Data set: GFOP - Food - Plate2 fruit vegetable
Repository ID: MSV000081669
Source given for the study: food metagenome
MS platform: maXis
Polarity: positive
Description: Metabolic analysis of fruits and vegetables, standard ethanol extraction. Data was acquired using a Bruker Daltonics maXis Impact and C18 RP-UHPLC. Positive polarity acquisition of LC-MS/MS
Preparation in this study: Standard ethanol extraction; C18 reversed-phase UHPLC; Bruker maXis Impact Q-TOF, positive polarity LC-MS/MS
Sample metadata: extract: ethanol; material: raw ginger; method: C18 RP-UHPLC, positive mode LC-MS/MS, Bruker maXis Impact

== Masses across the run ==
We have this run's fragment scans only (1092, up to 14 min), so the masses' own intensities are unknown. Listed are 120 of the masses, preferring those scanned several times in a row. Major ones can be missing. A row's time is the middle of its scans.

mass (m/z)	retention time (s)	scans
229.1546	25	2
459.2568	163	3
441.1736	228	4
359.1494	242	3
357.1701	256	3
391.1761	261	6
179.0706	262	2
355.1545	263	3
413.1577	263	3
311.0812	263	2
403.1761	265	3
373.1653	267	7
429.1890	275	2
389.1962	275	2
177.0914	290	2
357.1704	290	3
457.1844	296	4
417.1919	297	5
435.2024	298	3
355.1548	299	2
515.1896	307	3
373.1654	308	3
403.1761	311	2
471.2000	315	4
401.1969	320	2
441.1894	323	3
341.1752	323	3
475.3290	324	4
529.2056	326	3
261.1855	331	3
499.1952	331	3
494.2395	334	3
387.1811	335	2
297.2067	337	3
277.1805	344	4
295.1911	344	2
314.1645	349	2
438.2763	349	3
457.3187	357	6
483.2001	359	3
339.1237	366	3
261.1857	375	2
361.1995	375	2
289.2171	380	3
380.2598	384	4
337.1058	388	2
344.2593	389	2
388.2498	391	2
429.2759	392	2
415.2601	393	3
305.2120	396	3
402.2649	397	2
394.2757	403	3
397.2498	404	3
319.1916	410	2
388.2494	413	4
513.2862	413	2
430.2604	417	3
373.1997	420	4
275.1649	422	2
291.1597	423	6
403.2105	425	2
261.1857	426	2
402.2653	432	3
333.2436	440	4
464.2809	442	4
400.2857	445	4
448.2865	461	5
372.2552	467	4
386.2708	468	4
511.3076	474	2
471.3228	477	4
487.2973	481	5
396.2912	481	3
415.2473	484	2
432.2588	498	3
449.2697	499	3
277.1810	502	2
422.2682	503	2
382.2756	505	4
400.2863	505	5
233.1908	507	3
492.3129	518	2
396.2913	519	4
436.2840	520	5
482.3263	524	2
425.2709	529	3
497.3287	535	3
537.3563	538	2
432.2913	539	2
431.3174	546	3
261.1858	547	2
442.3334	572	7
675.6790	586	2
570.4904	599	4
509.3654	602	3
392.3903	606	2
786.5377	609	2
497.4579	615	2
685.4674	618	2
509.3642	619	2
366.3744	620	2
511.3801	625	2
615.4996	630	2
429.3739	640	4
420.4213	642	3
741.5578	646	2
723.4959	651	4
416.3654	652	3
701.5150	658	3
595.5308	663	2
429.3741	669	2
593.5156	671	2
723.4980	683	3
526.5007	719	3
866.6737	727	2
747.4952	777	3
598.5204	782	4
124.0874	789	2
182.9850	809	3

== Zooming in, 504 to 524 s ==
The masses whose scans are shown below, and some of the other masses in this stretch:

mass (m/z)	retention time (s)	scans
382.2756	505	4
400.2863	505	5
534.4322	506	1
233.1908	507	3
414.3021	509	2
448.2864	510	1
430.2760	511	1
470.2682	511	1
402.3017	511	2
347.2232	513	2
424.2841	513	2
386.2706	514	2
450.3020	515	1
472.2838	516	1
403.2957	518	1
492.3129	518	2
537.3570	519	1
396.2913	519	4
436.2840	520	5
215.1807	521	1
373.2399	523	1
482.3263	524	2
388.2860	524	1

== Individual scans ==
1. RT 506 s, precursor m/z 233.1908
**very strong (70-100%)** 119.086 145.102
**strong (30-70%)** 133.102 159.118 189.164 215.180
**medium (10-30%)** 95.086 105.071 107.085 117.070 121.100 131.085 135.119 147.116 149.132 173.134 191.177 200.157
Ion formula C16H25O+; adduct and structure open. Estimated probability 1.00.
Peak formulas, by exact mass: 95.086 C7H11+; 105.071 C8H9+; 107.085 C8H11+; 117.070 C9H9+; 119.086 C9H11+; 131.085 C10H11+; 133.102 C10H13+; 145.102 C11H13+; 159.118 C12H15+; 189.164 C14H21+; 200.157 C15H20+•; 215.180 C16H23+

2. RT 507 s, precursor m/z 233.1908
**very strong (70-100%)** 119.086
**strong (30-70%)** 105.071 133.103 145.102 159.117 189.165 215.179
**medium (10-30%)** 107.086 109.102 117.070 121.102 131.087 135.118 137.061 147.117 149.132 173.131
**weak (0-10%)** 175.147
Ion formula C16H25O+; adduct and structure open. Estimated probability 1.00.
Peak formulas, by exact mass: 105.071 C8H9+; 107.086 C8H11+; 109.102 C8H13+; 117.070 C9H9+; 119.086 C9H11+; 121.102 C9H13+; 131.087 C10H11+; 135.118 C10H15+; 145.102 C11H13+; 147.117 C11H15+; 149.132 C11H17+; 159.117 C12H15+; 189.165 C14H21+; 215.179 C16H23+

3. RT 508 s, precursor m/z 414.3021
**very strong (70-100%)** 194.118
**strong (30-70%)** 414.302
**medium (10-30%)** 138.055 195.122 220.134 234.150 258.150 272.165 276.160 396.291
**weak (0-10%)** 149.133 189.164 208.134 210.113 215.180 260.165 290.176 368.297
Ion formula C26H40NO3+; adduct and structure open. Estimated probability 0.98.
Peak formulas, by exact mass: 138.055 C7H8NO2+; 149.133 C11H17+; 189.164 C14H21+; 194.118 C11H16NO2+; 208.134 C12H18NO2+; 210.113 C11H16NO3+; 215.180 C16H23+; 220.134 C13H18NO2+; 234.150 C14H20NO2+; 258.150 C16H20NO2+; 260.165 C16H22NO2+; 272.165 C17H22NO2+; 276.160 C16H22NO3+; 290.176 C17H24NO3+; 368.297 C25H38NO+; 396.291 C26H38NO2+; 414.302 C26H40NO3+ precursor

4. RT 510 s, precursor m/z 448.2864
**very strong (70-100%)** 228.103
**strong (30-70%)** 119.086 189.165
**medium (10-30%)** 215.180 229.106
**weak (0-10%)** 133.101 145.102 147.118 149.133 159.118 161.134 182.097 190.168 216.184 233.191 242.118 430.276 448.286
Tentative composition C29H38NO3+. Estimated probability 0.83.
Peak formulas, by exact mass: 119.086 C9H11+; 133.101 C10H13+; 145.102 C11H13+; 147.118 C11H15+; 149.133 C11H17+; 159.118 C12H15+; 161.134 C12H17+; 182.097 C13H12N+; 189.165 C14H21+; 215.180 C16H23+; 228.103 C14H14NO2+; 233.191 C16H25O+; 242.118 C15H16NO2+; 430.276 C29H36NO2+; 448.286 C29H38NO3+ precursor

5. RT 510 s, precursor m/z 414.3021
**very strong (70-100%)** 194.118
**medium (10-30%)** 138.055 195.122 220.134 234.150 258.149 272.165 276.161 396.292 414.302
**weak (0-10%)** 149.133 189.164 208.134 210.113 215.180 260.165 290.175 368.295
Ion formula C26H40NO3+; adduct and structure open. Estimated probability 0.98.
Peak formulas, by exact mass: 138.055 C7H8NO2+; 149.133 C11H17+; 189.164 C14H21+; 194.118 C11H16NO2+; 208.134 C12H18NO2+; 210.113 C11H16NO3+; 215.180 C16H23+; 220.134 C13H18NO2+; 234.150 C14H20NO2+; 258.149 C16H20NO2+; 260.165 C16H22NO2+; 272.165 C17H22NO2+; 276.161 C16H22NO3+; 290.175 C17H24NO3+; 368.295 C25H38NO+; 396.292 C26H38NO2+; 414.302 C26H40NO3+ precursor

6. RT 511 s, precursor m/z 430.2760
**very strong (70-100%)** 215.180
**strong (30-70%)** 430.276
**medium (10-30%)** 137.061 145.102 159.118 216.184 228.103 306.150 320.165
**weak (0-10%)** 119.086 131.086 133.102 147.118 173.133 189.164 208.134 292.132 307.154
Tentative composition C29H36NO2+. This ion alone may not settle the call. Estimated probability 0.76.
Peak formulas, by exact mass: 119.086 C9H11+; 131.086 C10H11+; 133.102 C10H13+; 145.102 C11H13+; 147.118 C11H15+; 159.118 C12H15+; 173.133 C13H17+; 189.164 C14H21+; 208.134 C12H18NO2+; 215.180 C16H23+; 228.103 C14H14NO2+; 306.150 C20H20NO2+; 320.165 C21H22NO2+; 430.276 C29H36NO2+ precursor

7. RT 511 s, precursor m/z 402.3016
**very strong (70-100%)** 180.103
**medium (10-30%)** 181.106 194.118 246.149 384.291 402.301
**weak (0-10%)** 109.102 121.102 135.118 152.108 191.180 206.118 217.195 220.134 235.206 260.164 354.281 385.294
Ion formula C25H40NO3+; adduct and structure open. Estimated probability 1.00.
Peak formulas, by exact mass: 135.118 C10H15+; 180.103 C10H14NO2+; 191.180 C14H23+; 194.118 C11H16NO2+; 235.206 C16H27O+; 246.149 C15H20NO2+; 384.291 C25H38NO2+; 402.301 C25H40NO3+ precursor

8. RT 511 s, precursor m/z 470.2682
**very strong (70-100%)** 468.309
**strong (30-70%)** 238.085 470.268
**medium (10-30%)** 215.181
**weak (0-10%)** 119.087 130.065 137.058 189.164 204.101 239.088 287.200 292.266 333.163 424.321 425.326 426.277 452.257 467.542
Tentative composition C29H37NNaO3+.

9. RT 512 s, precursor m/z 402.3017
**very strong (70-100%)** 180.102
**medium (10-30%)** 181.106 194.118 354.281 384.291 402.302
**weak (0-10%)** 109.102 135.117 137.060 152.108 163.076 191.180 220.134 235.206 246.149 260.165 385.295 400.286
Ion formula C25H40NO3+; adduct and structure open. Estimated probability 1.00.
Peak formulas, by exact mass: 135.117 C10H15+; 180.102 C10H14NO2+; 191.180 C14H23+; 194.118 C11H16NO2+; 235.206 C16H27O+; 246.149 C15H20NO2+; 354.281 C24H36NO+; 384.291 C25H38NO2+; 402.302 C25H40NO3+ precursor

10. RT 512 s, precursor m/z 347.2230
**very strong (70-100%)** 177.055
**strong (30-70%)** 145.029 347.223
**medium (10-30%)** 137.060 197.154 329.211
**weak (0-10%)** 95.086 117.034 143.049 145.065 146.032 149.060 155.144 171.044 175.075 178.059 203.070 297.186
Likely formula C21H30O4 ([M+H]+, ion C21H31O4+). Estimated probability 1.00.
Possible structures for C21H30O4 [M+H]+ (probability): 0.58 CCCCCCCCCC(=O)C=C(O)C=Cc1ccc(O)c(OC)c1; 0.42 other
Peak formulas, by exact mass: 95.086 C7H11+; 117.034 C8H5O+; 143.049 C10H7O+; 145.029 C9H5O2+; 145.065 C10H9O+; 149.060 C9H9O2+; 155.144 C10H19O+; 175.075 C11H11O2+; 177.055 C10H9O3+; 197.154 C12H21O2+; 203.070 C12H11O3+; 297.186 C20H25O2+; 329.211 C21H29O3+; 347.223 C21H31O4+ precursor

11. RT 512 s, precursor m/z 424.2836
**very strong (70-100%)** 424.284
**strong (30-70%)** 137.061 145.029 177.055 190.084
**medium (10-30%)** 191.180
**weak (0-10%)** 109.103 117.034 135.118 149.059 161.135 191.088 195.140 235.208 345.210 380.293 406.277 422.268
Likely formula C25H39NO3 ([M+Na]+, ion C25H39NNaO3+). This ion alone may not settle the call. Estimated probability 0.80.
Peak formulas, by exact mass: 117.034 C8H5O+; 145.029 C9H5O2+; 149.059 C9H9O2+; 177.055 C10H9O3+; 190.084 C9H13NNaO2+; 191.180 C14H23+; 380.293 C24H39NNaO+; 424.284 C25H39NNaO3+ precursor

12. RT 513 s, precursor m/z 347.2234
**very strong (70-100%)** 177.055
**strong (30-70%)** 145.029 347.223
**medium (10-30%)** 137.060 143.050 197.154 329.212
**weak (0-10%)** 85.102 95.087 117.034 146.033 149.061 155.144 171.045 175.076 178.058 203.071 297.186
Likely formula C21H30O4 ([M+H]+, ion C21H31O4+). Estimated probability 1.00.
Possible structures for C21H30O4 [M+H]+ (probability): 0.58 CCCCCCCCCC(=O)C=C(O)C=Cc1ccc(O)c(OC)c1; 0.42 other
Peak formulas, by exact mass: 95.087 C7H11+; 117.034 C8H5O+; 143.050 C10H7O+; 145.029 C9H5O2+; 149.061 C9H9O2+; 155.144 C10H19O+; 175.076 C11H11O2+; 177.055 C10H9O3+; 197.154 C12H21O2+; 203.071 C12H11O3+; 297.186 C20H25O2+; 329.212 C21H29O3+; 347.223 C21H31O4+ precursor

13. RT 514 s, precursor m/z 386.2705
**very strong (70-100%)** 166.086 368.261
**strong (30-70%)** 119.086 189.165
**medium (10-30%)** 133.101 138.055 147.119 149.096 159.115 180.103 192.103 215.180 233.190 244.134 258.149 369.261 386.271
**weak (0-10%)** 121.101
Ion formula C24H36NO3+; adduct and structure open. Estimated probability 0.97.
Peak formulas, by exact mass: 119.086 C9H11+; 121.101 C9H13+; 133.101 C10H13+; 138.055 C7H8NO2+; 149.096 C10H13O+; 166.086 C9H12NO2+; 180.103 C10H14NO2+; 189.165 C14H21+; 192.103 C11H14NO2+; 215.180 C16H23+; 233.190 C16H25O+; 244.134 C15H18NO2+; 258.149 C16H20NO2+; 368.261 C24H34NO2+; 386.271 C24H36NO3+ precursor

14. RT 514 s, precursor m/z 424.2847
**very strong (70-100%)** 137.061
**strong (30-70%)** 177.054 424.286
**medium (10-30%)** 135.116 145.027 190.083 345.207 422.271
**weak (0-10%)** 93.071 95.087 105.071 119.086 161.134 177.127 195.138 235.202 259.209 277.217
Tentative composition C25H39NNaO3+. This ion alone may not settle the call. Estimated probability 0.83.
Peak formulas, by exact mass: 95.087 C7H11+; 105.071 C8H9+; 119.086 C9H11+; 135.116 C10H15+; 145.027 C7H6NaO2+; 161.134 C12H17+; 177.127 C12H17O+; 190.083 C9H13NNaO2+; 195.138 C12H19O2+; 277.217 C18H29O2+; 424.286 C25H39NNaO3+ precursor

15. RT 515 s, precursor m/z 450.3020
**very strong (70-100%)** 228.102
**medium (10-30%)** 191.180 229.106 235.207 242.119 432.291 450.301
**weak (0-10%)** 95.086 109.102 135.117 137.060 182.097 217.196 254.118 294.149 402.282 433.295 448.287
Tentative composition C29H40NO3+. Estimated probability 0.75.
Peak formulas, by exact mass: 109.102 C8H13+; 135.117 C10H15+; 182.097 C13H12N+; 191.180 C14H23+; 217.196 C16H25+; 228.102 C14H14NO2+; 235.207 C16H27O+; 242.119 C15H16NO2+; 294.149 C19H20NO2+; 402.282 C28H36NO+; 432.291 C29H38NO2+; 450.301 C29H40NO3+ precursor

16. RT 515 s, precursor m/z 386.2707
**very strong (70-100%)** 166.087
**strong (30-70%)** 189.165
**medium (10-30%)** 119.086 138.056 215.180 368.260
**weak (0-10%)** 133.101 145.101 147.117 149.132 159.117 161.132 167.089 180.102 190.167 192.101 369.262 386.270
Ion formula C24H36NO3+; adduct and structure open. Estimated probability 0.97.
Peak formulas, by exact mass: 119.086 C9H11+; 133.101 C10H13+; 138.056 C7H8NO2+; 145.101 C11H13+; 147.117 C11H15+; 149.132 C11H17+; 159.117 C12H15+; 161.132 C12H17+; 166.087 C9H12NO2+; 180.102 C10H14NO2+; 189.165 C14H21+; 215.180 C16H23+; 368.260 C24H34NO2+; 386.270 C24H36NO3+ precursor

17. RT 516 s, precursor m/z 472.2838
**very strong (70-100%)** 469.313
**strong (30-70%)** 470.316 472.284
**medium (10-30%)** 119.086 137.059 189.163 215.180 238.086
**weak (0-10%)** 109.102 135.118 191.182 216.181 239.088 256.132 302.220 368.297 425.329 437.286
Tentative composition C29H39NNaO3+. This ion alone may not settle the call. Much of the strong signal is not assigned to this ion.

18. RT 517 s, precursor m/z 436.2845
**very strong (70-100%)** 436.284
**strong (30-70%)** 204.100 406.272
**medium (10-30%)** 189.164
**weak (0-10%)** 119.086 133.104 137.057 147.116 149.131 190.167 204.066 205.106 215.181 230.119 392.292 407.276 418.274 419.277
Likely formula C26H39NO3 ([M+Na]+, ion C26H39NNaO3+). This ion alone may not settle the call. Estimated probability 0.74.
Peak formulas, by exact mass: 119.086 C9H11+; 147.116 C11H15+; 189.164 C14H21+; 204.066 C11H10NO3+; 204.100 C10H15NNaO2+; 392.292 C25H39NNaO+; 406.272 C25H37NNaO2+; 418.274 C26H37NNaO2+; 436.284 C26H39NNaO3+ precursor

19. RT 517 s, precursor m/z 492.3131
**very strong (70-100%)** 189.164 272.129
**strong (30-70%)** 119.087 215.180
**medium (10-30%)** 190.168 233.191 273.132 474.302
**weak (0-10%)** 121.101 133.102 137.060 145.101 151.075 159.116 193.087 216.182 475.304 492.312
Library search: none. No confident formula. Losses from the precursor: H2O to 474.302. Fragments with one fitting formula: 145.101 C11H13+, 121.101 C9H13+, 119.087 C9H11+.

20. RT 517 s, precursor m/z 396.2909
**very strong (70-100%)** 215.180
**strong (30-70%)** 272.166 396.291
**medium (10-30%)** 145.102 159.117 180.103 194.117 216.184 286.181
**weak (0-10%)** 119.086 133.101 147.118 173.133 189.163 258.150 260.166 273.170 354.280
Tentative composition C26H38NO2+. Estimated probability 0.76.
Peak formulas, by exact mass: 119.086 C9H11+; 133.101 C10H13+; 145.102 C11H13+; 147.118 C11H15+; 159.117 C12H15+; 173.133 C13H17+; 180.103 C10H14NO2+; 194.117 C11H16NO2+; 215.180 C16H23+; 258.150 C16H20NO2+; 260.166 C16H22NO2+; 272.166 C17H22NO2+; 286.181 C18H24NO2+; 354.280 C24H36NO+; 396.291 C26H38NO2+ precursor

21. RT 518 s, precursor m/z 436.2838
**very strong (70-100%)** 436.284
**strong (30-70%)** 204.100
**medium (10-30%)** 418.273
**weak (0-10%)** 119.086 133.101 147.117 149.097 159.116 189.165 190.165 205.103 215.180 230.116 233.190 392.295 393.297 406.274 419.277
Ion formula C26H39NNaO3+; adduct and structure open. This ion alone may not settle the call. Estimated probability 0.95.
Peak formulas, by exact mass: 119.086 C9H11+; 133.101 C10H13+; 147.117 C11H15+; 149.097 C10H13O+; 189.165 C14H21+; 204.100 C10H15NNaO2+; 215.180 C16H23+; 230.116 C12H17NNaO2+; 233.190 C16H25O+; 392.295 C25H39NNaO+; 406.274 C25H37NNaO2+; 418.273 C26H37NNaO2+; 436.284 C26H39NNaO3+ precursor

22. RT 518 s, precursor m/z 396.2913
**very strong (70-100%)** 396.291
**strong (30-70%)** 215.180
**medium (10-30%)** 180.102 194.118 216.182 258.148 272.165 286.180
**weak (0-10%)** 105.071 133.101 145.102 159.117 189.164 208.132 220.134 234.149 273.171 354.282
Tentative composition C26H38NO2+. Estimated probability 0.76.
Peak formulas, by exact mass: 133.101 C10H13+; 145.102 C11H13+; 159.117 C12H15+; 180.102 C10H14NO2+; 189.164 C14H21+; 194.118 C11H16NO2+; 215.180 C16H23+; 220.134 C13H18NO2+; 234.149 C14H20NO2+; 272.165 C17H22NO2+; 286.180 C18H24NO2+; 354.282 C24H36NO+; 396.291 C26H38NO2+ precursor

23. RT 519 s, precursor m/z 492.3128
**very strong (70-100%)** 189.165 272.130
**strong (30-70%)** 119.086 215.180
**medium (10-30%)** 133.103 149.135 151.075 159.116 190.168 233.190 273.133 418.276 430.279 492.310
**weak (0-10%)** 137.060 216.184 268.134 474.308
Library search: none. No confident formula. Fragments with one fitting formula: 119.086 C9H11+.

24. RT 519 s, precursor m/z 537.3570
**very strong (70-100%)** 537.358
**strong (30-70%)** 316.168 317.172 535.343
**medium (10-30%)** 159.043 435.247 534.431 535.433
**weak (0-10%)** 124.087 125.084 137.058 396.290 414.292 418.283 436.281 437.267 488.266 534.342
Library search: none. No confident formula. Fragments with one fitting formula: 124.087 C6H10N3+.

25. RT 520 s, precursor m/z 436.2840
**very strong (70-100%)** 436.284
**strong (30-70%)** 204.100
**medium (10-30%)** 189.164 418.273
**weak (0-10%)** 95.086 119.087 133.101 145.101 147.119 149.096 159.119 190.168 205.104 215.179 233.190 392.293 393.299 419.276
Likely formula C26H39NO3 ([M+Na]+, ion C26H39NNaO3+). This ion alone may not settle the call. Estimated probability 0.86.
Peak formulas, by exact mass: 119.087 C9H11+; 133.101 C10H13+; 189.164 C14H21+; 204.100 C10H15NNaO2+; 215.179 C16H23+; 392.293 C25H39NNaO+; 418.273 C26H37NNaO2+; 436.284 C26H39NNaO3+ precursor

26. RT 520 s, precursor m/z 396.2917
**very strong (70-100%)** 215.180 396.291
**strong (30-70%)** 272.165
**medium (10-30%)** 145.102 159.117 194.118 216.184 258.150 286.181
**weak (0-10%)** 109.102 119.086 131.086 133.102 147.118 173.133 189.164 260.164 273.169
Tentative composition C26H38NO2+. Estimated probability 0.76.
Peak formulas, by exact mass: 109.102 C8H13+; 119.086 C9H11+; 131.086 C10H11+; 133.102 C10H13+; 145.102 C11H13+; 147.118 C11H15+; 159.117 C12H15+; 173.133 C13H17+; 189.164 C14H21+; 194.118 C11H16NO2+; 215.180 C16H23+; 258.150 C16H20NO2+; 260.164 C16H22NO2+; 272.165 C17H22NO2+; 286.181 C18H24NO2+; 396.291 C26H38NO2+ precursor

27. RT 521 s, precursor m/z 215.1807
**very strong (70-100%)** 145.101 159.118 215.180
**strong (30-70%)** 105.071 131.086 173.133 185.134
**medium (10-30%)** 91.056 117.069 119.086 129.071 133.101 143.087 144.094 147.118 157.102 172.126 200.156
Tentative composition C16H23+. Estimated probability 0.82.
Peak formulas, by exact mass: 105.071 C8H9+; 119.086 C9H11+; 129.071 C10H9+; 131.086 C10H11+; 133.101 C10H13+; 143.087 C11H11+; 144.094 C11H12+•; 145.101 C11H13+; 147.118 C11H15+; 157.102 C12H13+; 172.126 C13H16+•; 173.133 C13H17+; 200.156 C15H20+•; 215.180 C16H23+ precursor

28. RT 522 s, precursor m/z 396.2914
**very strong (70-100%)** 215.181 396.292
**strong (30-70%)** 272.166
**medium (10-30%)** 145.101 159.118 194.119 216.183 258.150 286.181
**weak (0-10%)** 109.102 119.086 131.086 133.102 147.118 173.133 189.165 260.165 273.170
Tentative composition C26H38NO2+. Estimated probability 0.76.
Peak formulas, by exact mass: 109.102 C8H13+; 119.086 C9H11+; 131.086 C10H11+; 133.102 C10H13+; 145.101 C11H13+; 147.118 C11H15+; 159.118 C12H15+; 173.133 C13H17+; 189.165 C14H21+; 194.119 C11H16NO2+; 215.181 C16H23+; 258.150 C16H20NO2+; 260.165 C16H22NO2+; 272.166 C17H22NO2+; 286.181 C18H24NO2+; 396.292 C26H38NO2+ precursor

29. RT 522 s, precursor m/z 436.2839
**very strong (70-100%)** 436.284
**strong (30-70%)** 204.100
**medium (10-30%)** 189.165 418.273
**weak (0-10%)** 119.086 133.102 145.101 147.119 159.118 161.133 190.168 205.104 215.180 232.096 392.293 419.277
Likely formula C26H39NO3 ([M+Na]+, ion C26H39NNaO3+). This ion alone may not settle the call. Estimated probability 0.84.
Peak formulas, by exact mass: 119.086 C9H11+; 133.102 C10H13+; 189.165 C14H21+; 204.100 C10H15NNaO2+; 215.180 C16H23+; 392.293 C25H39NNaO+; 418.273 C26H37NNaO2+; 436.284 C26H39NNaO3+ precursor

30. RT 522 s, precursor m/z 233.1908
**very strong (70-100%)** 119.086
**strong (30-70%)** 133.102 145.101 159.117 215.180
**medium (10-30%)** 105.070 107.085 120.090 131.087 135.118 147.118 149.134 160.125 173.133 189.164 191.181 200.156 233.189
Ion formula C16H25O+; adduct and structure open. Estimated probability 1.00.
Peak formulas, by exact mass: 105.070 C8H9+; 107.085 C8H11+; 119.086 C9H11+; 131.087 C10H11+; 133.102 C10H13+; 135.118 C10H15+; 145.101 C11H13+; 147.118 C11H15+; 149.134 C11H17+; 159.117 C12H15+; 160.125 C12H16+•; 173.133 C13H17+; 189.164 C14H21+; 191.181 C14H23+; 200.156 C15H20+•; 215.180 C16H23+; 233.189 C16H25O+ precursor

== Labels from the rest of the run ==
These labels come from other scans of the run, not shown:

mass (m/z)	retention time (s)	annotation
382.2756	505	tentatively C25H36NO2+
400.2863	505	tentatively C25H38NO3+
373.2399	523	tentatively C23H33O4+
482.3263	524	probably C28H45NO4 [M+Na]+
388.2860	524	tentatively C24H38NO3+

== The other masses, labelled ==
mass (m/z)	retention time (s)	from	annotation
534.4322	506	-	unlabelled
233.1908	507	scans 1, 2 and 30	C16H25O+
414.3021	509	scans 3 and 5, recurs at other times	C26H40NO3+ (perhaps background, or a peak's tail)
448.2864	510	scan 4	tentatively C29H38NO3+
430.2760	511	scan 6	tentatively C29H36NO2+
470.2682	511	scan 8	tentatively C29H37NNaO3+
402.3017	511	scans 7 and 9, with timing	probably [M+H]+ of the molecule that gives 424.2841 (C25H39NO3)
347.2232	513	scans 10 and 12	probably C21H30O4 [M+H]+
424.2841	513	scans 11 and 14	probably C25H39NO3 [M+Na]+
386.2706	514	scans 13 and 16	C24H36NO3+
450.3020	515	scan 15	tentatively C29H40NO3+
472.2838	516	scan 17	tentatively C29H39NNaO3+ (the spectrum may be mixed)
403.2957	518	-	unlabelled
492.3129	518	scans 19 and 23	unlabelled
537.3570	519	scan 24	unlabelled
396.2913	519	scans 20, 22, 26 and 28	tentatively C26H38NO2+
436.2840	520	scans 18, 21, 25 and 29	probably C26H39NO3 [M+Na]+
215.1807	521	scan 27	tentatively C16H23+

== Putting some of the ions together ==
- At 513 s, 2 masses probably come from one molecule, C25H39NO3: 424.2841 [M+Na]+ and 402.3017 [M+H]+.